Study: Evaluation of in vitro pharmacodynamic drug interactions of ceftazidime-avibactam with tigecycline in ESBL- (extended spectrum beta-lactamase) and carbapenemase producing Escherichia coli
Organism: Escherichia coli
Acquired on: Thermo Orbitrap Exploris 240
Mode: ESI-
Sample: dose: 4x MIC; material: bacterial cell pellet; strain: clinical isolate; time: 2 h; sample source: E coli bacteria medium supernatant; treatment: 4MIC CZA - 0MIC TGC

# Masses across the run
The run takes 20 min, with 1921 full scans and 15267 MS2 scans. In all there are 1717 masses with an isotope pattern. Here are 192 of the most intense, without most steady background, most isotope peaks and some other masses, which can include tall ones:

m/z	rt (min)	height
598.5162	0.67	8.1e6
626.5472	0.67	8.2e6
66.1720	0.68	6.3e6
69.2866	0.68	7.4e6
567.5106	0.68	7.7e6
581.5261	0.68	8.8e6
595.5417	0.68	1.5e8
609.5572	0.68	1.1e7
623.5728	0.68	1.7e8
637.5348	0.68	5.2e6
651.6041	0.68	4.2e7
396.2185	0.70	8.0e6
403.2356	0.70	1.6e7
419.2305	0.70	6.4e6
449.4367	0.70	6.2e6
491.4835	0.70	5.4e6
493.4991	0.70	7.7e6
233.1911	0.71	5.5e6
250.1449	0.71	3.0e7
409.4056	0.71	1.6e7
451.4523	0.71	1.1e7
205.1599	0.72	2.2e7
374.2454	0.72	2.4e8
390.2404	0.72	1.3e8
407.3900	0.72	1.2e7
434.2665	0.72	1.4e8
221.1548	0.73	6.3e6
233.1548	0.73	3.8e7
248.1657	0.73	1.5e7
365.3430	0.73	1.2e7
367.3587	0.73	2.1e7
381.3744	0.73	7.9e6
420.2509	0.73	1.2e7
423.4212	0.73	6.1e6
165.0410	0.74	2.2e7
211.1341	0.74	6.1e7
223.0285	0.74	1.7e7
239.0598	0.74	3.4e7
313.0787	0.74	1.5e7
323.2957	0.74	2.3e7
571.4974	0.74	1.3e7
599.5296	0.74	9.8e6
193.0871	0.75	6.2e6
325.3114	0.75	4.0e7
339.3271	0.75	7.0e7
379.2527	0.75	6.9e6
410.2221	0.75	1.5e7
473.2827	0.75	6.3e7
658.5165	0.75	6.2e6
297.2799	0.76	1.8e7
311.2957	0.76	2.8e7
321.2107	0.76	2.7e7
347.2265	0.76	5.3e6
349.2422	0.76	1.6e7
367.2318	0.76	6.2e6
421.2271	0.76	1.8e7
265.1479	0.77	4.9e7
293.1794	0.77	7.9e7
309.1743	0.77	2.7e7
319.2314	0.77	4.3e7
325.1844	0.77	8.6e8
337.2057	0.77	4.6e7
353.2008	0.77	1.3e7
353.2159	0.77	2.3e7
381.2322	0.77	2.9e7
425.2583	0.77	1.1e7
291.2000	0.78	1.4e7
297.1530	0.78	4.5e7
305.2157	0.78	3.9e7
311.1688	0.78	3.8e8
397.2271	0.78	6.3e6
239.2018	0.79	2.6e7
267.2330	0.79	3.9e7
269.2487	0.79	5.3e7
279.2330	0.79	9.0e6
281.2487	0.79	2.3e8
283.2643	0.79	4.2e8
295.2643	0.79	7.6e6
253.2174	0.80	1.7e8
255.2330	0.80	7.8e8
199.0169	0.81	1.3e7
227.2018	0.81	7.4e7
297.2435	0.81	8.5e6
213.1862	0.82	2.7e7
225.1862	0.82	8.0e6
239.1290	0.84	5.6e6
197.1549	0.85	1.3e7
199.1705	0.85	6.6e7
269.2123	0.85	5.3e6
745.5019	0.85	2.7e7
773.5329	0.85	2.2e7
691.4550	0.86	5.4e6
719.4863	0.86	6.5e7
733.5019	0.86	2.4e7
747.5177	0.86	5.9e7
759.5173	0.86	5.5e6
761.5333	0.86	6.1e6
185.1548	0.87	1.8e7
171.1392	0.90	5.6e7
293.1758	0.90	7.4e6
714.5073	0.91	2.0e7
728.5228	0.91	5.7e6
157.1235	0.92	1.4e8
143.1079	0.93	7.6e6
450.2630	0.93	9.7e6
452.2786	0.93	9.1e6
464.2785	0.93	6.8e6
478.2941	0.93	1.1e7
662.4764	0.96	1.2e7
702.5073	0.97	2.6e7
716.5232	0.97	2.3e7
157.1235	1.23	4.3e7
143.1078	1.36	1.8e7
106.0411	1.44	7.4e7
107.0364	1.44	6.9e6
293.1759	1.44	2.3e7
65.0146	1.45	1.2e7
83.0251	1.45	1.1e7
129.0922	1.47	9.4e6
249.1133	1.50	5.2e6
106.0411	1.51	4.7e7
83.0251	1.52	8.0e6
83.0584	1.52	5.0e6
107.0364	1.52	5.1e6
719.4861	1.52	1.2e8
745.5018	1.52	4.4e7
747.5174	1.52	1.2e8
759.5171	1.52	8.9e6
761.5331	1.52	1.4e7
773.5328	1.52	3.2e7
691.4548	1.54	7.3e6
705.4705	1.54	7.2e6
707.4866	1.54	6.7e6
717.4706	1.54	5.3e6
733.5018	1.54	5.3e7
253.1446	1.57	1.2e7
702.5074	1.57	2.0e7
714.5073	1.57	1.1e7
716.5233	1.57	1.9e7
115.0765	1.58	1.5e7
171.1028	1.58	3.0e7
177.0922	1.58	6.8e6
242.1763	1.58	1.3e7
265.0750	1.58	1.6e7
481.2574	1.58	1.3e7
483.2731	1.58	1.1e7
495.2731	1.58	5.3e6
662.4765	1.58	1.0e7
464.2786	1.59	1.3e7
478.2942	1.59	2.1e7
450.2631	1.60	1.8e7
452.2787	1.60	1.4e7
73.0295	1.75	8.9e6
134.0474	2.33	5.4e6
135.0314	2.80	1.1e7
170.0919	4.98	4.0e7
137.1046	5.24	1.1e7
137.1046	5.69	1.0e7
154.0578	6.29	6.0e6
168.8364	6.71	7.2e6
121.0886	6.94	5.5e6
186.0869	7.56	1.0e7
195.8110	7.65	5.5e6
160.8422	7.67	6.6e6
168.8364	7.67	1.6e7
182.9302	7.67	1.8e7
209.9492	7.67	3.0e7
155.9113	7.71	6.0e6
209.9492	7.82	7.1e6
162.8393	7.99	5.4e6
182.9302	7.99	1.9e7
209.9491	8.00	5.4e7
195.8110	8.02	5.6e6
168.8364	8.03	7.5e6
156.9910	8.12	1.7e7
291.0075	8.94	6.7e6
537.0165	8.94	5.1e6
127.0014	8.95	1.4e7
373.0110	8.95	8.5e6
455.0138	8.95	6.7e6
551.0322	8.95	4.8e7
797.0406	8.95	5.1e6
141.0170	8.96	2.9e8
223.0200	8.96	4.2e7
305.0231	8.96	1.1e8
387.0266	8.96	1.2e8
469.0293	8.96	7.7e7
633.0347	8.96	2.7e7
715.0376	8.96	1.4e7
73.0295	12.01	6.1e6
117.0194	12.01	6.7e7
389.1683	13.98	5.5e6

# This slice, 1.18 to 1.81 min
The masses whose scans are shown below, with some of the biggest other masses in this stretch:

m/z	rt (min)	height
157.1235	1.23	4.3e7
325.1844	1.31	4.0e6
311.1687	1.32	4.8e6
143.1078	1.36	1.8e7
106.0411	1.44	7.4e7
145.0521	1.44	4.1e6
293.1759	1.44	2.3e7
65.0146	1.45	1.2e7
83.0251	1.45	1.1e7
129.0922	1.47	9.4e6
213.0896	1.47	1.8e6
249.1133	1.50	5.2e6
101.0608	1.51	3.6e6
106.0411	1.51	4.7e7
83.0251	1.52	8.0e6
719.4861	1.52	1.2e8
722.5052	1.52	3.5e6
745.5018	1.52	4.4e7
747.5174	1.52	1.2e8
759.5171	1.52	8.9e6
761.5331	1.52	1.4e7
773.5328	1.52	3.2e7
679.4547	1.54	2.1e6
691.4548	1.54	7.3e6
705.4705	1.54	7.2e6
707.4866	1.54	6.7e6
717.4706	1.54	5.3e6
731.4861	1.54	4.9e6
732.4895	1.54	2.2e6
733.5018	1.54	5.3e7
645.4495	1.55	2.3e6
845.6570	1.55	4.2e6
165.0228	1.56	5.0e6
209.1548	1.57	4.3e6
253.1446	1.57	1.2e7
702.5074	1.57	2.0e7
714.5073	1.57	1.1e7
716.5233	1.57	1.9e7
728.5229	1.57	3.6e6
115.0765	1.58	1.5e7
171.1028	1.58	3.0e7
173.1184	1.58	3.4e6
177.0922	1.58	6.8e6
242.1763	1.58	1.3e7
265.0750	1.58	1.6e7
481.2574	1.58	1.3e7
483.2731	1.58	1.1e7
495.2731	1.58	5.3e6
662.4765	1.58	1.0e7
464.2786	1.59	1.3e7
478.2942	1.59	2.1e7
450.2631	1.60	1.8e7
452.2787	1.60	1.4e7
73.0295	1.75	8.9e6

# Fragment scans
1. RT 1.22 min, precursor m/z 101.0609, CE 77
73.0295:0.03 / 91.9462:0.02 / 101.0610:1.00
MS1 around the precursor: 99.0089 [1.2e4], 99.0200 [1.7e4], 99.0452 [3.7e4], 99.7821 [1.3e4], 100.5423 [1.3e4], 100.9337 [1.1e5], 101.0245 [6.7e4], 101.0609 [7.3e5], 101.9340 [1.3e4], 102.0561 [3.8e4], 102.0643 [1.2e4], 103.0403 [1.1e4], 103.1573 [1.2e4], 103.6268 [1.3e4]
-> Likely formula C5H10O2 ([M-H]-, ion C5H9O2-). A better scan would help confirm this. Estimated probability 0.90.
Candidates for C5H10O2 [M-H]-, with the chance of each: Ethyl propionate, CCOC(=O)CC: 38%; 2-methylbutanoate, CCC(C)C(=O)O: 5%; Propyl acetate, CCCOC(C)=O: 4%; Butyl formate, CCCCOC=O: 3%; none of these: 50%
Fragment ions: 101.0610 C5H9O2- precursor; 73.0295 C3H5O2- (C2H4 lost)

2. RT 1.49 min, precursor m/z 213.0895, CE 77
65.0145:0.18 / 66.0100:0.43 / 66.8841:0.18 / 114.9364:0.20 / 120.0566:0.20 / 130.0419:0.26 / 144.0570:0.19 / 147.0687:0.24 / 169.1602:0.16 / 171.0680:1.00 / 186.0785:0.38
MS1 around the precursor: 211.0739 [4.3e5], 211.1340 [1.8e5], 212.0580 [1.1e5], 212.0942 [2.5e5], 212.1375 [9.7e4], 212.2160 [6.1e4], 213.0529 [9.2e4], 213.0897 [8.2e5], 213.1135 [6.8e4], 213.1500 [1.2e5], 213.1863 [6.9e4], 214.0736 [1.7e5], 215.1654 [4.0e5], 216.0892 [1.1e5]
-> Likely formula C10H10N6 ([M-H]-, ion C10H9N6-). Estimated probability 0.91.
Fragment ions: 186.0785 C9H8N5- (HCN lost); 171.0680 C9H7N4- (CH2N2 lost); 147.0687 C7H7N4- (C3H2N2 lost); 144.0570 C8H6N3- (C2H3N3 lost); 130.0419 C7H4N3- (C3H5N3 lost); 120.0566 C6H6N3- (C4H3N3 lost); 65.0145 C3HN2-

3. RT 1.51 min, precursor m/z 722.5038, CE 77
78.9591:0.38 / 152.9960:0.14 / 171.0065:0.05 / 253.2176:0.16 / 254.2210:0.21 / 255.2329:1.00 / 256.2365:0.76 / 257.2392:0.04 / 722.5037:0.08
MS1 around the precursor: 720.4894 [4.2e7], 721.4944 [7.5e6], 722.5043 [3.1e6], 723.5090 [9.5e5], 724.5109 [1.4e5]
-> Ion formula C38H74O10P-; adduct and structure open. Estimated probability 0.93. Class: Glycerophospholipids. What was isolated is the M+1 isotope of that ion.

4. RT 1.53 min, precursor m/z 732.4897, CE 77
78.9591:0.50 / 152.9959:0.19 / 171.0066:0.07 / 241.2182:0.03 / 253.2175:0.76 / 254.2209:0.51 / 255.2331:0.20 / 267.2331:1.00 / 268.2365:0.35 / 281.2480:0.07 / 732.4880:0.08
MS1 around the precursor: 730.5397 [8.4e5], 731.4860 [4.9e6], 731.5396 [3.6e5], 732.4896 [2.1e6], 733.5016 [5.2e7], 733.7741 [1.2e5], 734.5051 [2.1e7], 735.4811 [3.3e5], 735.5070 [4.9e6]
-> Ion formula probably C39H72O10P-.

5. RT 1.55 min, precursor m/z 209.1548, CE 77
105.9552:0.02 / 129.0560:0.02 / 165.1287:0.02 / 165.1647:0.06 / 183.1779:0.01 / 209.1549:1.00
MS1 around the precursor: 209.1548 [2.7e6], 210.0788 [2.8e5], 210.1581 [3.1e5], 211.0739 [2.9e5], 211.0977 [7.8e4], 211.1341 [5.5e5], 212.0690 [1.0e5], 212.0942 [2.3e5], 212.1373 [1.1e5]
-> Ion formula C13H21O2-; adduct and structure open. Possibly formed in the source. Estimated probability 0.99.
Fragment ions: 209.1549 C13H21O2- precursor; 165.1647 C12H21- (CO2 lost); 165.1287 C11H17O- (C2H4O lost)

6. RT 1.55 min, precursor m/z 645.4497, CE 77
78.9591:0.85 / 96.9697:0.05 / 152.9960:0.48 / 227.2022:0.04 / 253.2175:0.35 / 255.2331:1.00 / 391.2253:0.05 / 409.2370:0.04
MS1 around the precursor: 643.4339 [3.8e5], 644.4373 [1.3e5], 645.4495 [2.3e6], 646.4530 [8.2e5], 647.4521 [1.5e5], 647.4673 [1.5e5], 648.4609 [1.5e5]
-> PA 16:0_16:1, C35H67O8P, [M-H]-; phosphatidic acid by its class-specific fragments. Chain lengths come from the fragments; sn-positions and double-bond positions are open.
Fragment ions: 391.2253 C19H36O6P-; 255.2331 C16H31O2-; 253.2175 C16H29O2-; 227.2022 C14H27O2-; 152.9960 C3H6O5P-; 96.9697 H2O4P-; 78.9591 O3P-

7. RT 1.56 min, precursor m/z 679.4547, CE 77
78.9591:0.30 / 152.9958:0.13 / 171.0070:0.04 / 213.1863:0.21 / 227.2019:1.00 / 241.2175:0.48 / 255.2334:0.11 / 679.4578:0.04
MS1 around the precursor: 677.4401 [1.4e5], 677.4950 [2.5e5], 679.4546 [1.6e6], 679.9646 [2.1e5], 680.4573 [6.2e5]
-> PG 14:0_15:0, C35H69O10P, [M-H]-; phosphatidylglycerol (or its isomer BMP) by its class-specific fragments.
Fragment ions: 679.4578 C35H68O10P- precursor; 255.2334 C16H31O2-; 241.2175 C15H29O2-; 227.2019 C14H27O2-; 213.1863 C13H25O2-; 171.0070 C3H8O6P-; 152.9958 C3H6O5P-; 78.9591 O3P-

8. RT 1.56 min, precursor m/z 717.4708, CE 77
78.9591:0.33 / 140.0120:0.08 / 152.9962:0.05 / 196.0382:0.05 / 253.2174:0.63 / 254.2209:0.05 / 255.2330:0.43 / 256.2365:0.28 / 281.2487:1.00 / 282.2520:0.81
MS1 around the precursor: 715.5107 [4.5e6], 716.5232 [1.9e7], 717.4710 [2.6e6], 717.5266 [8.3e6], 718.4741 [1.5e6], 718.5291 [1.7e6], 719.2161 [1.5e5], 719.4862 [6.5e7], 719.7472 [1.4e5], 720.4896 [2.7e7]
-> Ion formula C38H70O10P-; adduct and structure open. Estimated probability 1.00. Class: Glycerophospholipids.
Fragment ions: 281.2487 C18H33O2-; 255.2330 C16H31O2-; 253.2174 C16H29O2-; 152.9962 C3H6O5P-; 78.9591 O3P-

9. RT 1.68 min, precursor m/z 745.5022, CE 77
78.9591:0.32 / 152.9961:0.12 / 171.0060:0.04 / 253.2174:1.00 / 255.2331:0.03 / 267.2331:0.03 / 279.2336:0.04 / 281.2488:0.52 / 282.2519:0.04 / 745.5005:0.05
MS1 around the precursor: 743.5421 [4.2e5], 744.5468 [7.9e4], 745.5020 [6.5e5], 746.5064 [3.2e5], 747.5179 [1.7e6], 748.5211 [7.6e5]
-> phosphatidylglycerol (or its isomer BMP); PG 16:1_18:1; C40H75O10P; [M-H]-.
Fragment ions: 745.5005 C40H74O10P- precursor; 281.2488 C18H33O2-; 253.2174 C16H29O2-; 171.0060 C3H8O6P-; 152.9961 C3H6O5P-; 78.9591 O3P-

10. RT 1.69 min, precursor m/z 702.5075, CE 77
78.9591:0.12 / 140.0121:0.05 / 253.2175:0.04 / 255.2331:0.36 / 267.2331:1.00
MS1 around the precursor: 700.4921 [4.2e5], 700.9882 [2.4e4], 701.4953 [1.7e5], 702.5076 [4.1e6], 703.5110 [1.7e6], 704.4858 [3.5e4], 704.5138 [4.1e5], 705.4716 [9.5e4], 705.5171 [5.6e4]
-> [M-H]- of PE 16:0_17:1, C38H74NO8P (rule-based lipid annotation). Chain lengths come from the fragments; sn-positions and double-bond positions are open.
Fragment ions: 267.2331 C17H31O2-; 255.2331 C16H31O2-; 253.2175 C16H29O2-; 140.0121 C2H7NO4P-; 78.9591 O3P-

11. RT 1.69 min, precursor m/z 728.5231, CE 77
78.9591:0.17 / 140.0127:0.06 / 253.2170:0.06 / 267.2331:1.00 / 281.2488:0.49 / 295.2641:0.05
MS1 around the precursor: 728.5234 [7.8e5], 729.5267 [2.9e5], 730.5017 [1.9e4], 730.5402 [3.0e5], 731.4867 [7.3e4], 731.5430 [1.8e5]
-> [M-H]- of PE 17:1_18:1, C40H76NO8P (rule-based lipid annotation). Double-bond positions are not determined.
Fragment ions: 295.2641 C19H35O2-; 281.2488 C18H33O2-; 267.2331 C17H31O2-; 253.2170 C16H29O2-; 140.0127 C2H7NO4P-; 78.9591 O3P-

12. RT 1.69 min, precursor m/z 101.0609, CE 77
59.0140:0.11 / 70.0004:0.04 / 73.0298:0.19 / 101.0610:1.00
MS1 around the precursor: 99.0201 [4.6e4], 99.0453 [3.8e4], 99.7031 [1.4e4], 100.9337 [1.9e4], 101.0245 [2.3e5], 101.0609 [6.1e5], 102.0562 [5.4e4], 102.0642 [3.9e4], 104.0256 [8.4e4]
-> Likely formula C5H10O2 ([M-H]-, ion C5H9O2-). Estimated probability 0.98.
Candidates for C5H10O2 [M-H]-, with the chance of each: Ethyl propionate, CCOC(=O)CC: 16%; Pivalic acid, CC(C)(C)C(=O)O: 7%; isovalerate, CC(C)CC(=O)O: 7%; 2-methylbutanoate, CCC(C)C(=O)O: 7%; none of these: 63%
Fragment ions: 101.0610 C5H9O2- precursor; 73.0298 C3H5O2- (C2H4 lost); 59.0140 C2H3O2- (C3H6 lost)

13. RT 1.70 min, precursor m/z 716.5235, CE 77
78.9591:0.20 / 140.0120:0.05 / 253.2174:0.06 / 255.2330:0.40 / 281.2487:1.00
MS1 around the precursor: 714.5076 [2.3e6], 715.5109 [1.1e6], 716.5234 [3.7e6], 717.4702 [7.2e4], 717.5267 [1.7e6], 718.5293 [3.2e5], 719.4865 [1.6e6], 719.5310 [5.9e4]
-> The fragments point to phosphatidylethanolamine: PE 16:0_18:1, C39H76NO8P, [M-H]-.
Fragment ions: 281.2487 C18H33O2-; 255.2330 C16H31O2-; 253.2174 C16H29O2-; 140.0120 C2H7NO4P-; 78.9591 O3P-

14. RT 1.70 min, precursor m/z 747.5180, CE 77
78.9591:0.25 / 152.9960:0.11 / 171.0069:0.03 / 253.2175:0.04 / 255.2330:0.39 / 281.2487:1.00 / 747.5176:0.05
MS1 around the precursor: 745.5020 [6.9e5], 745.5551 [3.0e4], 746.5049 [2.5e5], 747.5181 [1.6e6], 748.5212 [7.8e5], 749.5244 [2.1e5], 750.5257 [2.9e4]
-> Lipid: PG 16:0_18:1 (C40H77O10P, [M-H]-).
Fragment ions: 747.5176 C40H76O10P- precursor; 281.2487 C18H33O2-; 255.2330 C16H31O2-; 152.9960 C3H6O5P-; 78.9591 O3P-

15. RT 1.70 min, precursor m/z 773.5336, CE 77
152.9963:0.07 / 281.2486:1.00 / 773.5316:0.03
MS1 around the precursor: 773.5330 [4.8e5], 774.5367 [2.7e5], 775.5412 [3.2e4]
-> PG 18:1_18:1, C42H79O10P, [M-H]-; phosphatidylglycerol (or its isomer BMP) by its class-specific fragments.
Fragment ions: 773.5316 C42H78O10P- precursor; 281.2486 C18H33O2-; 152.9963 C3H6O5P-

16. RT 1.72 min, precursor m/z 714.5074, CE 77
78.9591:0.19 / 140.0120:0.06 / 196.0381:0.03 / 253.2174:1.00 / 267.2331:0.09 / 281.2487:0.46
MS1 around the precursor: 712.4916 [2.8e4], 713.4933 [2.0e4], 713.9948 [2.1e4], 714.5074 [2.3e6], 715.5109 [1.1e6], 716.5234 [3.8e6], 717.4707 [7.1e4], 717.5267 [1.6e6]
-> phosphatidylethanolamine; PE 16:1_18:1; C39H74NO8P; [M-H]-.
Fragment ions: 281.2487 C18H33O2-; 267.2331 C17H31O2-; 253.2174 C16H29O2-; 140.0120 C2H7NO4P-; 78.9591 O3P-

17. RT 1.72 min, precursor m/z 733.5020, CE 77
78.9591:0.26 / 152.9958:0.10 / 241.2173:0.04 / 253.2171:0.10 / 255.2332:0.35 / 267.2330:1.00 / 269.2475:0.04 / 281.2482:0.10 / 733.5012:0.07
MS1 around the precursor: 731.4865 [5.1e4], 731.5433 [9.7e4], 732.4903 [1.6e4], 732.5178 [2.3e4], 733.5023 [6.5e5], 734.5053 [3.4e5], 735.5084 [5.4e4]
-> Fragments are those of a phosphatidylglycerol (or its isomer BMP). Mass fits PG 16:0_17:1, C39H75O10P, as [M-H]-. Chain lengths come from the fragments; sn-positions and double-bond positions are open.
Fragment ions: 733.5012 C39H74O10P- precursor; 281.2482 C18H33O2-; 267.2330 C17H31O2-; 255.2332 C16H31O2-; 253.2171 C16H29O2-; 241.2173 C15H29O2-; 152.9958 C3H6O5P-; 78.9591 O3P-

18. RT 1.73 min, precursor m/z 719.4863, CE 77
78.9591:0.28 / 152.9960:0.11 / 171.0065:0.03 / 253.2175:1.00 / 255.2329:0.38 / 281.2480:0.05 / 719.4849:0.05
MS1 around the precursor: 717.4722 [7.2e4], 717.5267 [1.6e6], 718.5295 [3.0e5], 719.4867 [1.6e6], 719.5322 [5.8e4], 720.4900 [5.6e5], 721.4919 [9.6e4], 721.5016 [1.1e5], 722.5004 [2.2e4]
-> phosphatidylglycerol (or its isomer BMP); PG 16:0_16:1; C38H73O10P; [M-H]-.
Fragment ions: 719.4849 C38H72O10P- precursor; 281.2480 C18H33O2-; 255.2329 C16H31O2-; 253.2175 C16H29O2-; 152.9960 C3H6O5P-; 78.9591 O3P-

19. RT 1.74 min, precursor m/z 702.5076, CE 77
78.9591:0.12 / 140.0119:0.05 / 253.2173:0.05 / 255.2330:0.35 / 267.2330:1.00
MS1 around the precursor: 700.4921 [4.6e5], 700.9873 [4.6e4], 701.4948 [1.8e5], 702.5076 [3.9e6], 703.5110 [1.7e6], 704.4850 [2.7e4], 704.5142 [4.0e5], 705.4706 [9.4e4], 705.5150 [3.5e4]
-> Lipid: PE 16:0_17:1 (C38H74NO8P, [M-H]-).
Fragment ions: 267.2330 C17H31O2-; 255.2330 C16H31O2-; 253.2173 C16H29O2-; 140.0119 C2H7NO4P-; 78.9591 O3P-

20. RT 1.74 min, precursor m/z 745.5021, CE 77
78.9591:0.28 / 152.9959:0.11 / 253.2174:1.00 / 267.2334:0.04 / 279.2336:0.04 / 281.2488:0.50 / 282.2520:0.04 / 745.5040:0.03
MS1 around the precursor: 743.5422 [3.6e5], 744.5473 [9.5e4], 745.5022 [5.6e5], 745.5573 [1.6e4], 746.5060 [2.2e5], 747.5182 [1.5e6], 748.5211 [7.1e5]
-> Lipid: PG 16:1_18:1 (C40H75O10P, [M-H]-).
Fragment ions: 745.5040 C40H74O10P- precursor; 281.2488 C18H33O2-; 253.2174 C16H29O2-; 152.9959 C3H6O5P-; 78.9591 O3P-

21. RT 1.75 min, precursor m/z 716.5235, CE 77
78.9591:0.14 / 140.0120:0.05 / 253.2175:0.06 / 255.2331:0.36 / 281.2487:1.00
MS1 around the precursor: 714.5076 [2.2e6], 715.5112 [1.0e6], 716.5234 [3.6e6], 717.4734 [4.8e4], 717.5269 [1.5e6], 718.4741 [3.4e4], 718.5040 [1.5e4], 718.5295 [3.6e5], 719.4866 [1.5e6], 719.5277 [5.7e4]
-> Fragments are those of a phosphatidylethanolamine. Mass fits PE 16:0_18:1, C39H76NO8P, as [M-H]-. Double-bond positions are not determined.
Fragment ions: 281.2487 C18H33O2-; 255.2331 C16H31O2-; 253.2175 C16H29O2-; 140.0120 C2H7NO4P-; 78.9591 O3P-

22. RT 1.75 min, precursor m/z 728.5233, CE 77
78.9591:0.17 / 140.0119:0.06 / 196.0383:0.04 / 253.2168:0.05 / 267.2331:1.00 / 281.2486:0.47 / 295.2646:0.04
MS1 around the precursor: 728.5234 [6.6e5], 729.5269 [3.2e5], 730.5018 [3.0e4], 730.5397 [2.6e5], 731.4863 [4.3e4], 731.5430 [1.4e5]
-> Lipid: PE 17:1_18:1 (C40H76NO8P, [M-H]-). Chain lengths come from the fragments; sn-positions and double-bond positions are open.
Fragment ions: 295.2646 C19H35O2-; 281.2486 C18H33O2-; 267.2331 C17H31O2-; 253.2168 C16H29O2-; 140.0119 C2H7NO4P-; 78.9591 O3P-

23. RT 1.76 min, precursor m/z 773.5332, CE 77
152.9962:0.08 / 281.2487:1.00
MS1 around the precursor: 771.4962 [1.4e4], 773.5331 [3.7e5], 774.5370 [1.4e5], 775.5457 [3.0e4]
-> The fragments point to phosphatidylglycerol (or its isomer BMP): PG 18:1_18:1, C42H79O10P, [M-H]-.
Fragment ions: 281.2487 C18H33O2-; 152.9962 C3H6O5P-

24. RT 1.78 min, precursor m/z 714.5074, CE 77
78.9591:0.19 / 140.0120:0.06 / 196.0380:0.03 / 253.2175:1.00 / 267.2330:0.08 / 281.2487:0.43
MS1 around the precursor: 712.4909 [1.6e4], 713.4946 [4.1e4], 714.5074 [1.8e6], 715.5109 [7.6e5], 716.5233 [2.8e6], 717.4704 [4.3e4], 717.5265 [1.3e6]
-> Lipid: PE 16:1_18:1 (C39H74NO8P, [M-H]-).
Fragment ions: 281.2487 C18H33O2-; 267.2330 C17H31O2-; 253.2175 C16H29O2-; 140.0120 C2H7NO4P-; 78.9591 O3P-

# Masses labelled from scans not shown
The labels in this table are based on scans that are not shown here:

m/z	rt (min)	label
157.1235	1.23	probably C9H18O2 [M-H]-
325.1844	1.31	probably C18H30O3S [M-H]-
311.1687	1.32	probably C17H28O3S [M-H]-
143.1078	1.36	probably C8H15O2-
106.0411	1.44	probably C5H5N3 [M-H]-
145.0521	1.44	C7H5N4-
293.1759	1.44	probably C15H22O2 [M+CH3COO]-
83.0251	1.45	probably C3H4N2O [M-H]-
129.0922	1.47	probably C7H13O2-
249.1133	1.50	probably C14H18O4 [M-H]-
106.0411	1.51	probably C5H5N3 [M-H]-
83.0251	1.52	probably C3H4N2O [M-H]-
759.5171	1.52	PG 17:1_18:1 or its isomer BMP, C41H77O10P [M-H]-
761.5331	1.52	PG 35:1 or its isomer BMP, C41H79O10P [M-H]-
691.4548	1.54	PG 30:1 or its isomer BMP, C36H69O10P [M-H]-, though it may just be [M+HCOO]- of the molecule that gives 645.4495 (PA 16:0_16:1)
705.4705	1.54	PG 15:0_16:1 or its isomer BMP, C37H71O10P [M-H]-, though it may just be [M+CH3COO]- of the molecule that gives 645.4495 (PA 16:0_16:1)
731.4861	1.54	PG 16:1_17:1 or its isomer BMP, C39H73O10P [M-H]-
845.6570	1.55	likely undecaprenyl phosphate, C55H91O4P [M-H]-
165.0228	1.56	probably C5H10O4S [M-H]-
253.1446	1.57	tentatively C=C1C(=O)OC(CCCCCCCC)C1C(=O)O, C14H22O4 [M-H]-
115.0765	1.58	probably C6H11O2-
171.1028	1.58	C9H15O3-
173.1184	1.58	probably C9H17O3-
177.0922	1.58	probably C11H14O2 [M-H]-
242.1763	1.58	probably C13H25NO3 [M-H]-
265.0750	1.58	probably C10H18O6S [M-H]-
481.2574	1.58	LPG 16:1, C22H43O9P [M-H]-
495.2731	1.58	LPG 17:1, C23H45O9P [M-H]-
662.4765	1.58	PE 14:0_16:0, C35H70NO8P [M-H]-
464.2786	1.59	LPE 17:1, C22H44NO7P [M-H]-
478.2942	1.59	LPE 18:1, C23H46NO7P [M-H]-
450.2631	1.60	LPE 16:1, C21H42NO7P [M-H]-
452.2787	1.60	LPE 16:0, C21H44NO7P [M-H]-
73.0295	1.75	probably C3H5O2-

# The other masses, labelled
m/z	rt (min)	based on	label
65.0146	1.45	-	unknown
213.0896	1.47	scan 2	probably C10H10N6 [M-H]-
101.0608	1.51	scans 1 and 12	probably C5H10O2 [M-H]-
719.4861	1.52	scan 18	PG 16:0_16:1 or its isomer BMP, C38H73O10P [M-H]-
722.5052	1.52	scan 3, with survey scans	probably an isotope peak of 719.4861
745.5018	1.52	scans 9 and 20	PG 16:1_18:1 or its isomer BMP, C40H75O10P [M-H]-
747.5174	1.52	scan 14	PG 16:0_18:1 or its isomer BMP, C40H77O10P [M-H]-
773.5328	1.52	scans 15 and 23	PG 18:1_18:1 or its isomer BMP, C42H79O10P [M-H]-
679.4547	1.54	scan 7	PG 14:0_15:0 or its isomer BMP, C35H69O10P [M-H]-
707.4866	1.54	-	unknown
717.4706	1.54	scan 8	C38H70O10P-
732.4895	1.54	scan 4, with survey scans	probably an isotope peak of 731.4861
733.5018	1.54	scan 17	PG 16:0_17:1 or its isomer BMP, C39H75O10P [M-H]-
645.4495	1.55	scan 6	PA 16:0_16:1, C35H67O8P [M-H]-
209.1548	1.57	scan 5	C13H21O2-
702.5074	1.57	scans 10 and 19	PE 16:0_17:1, C38H74NO8P [M-H]-
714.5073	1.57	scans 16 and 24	PE 16:1_18:1, C39H74NO8P [M-H]-
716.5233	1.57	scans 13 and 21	PE 16:0_18:1, C39H76NO8P [M-H]-
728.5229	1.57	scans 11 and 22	PE 17:1_18:1, C40H76NO8P [M-H]-
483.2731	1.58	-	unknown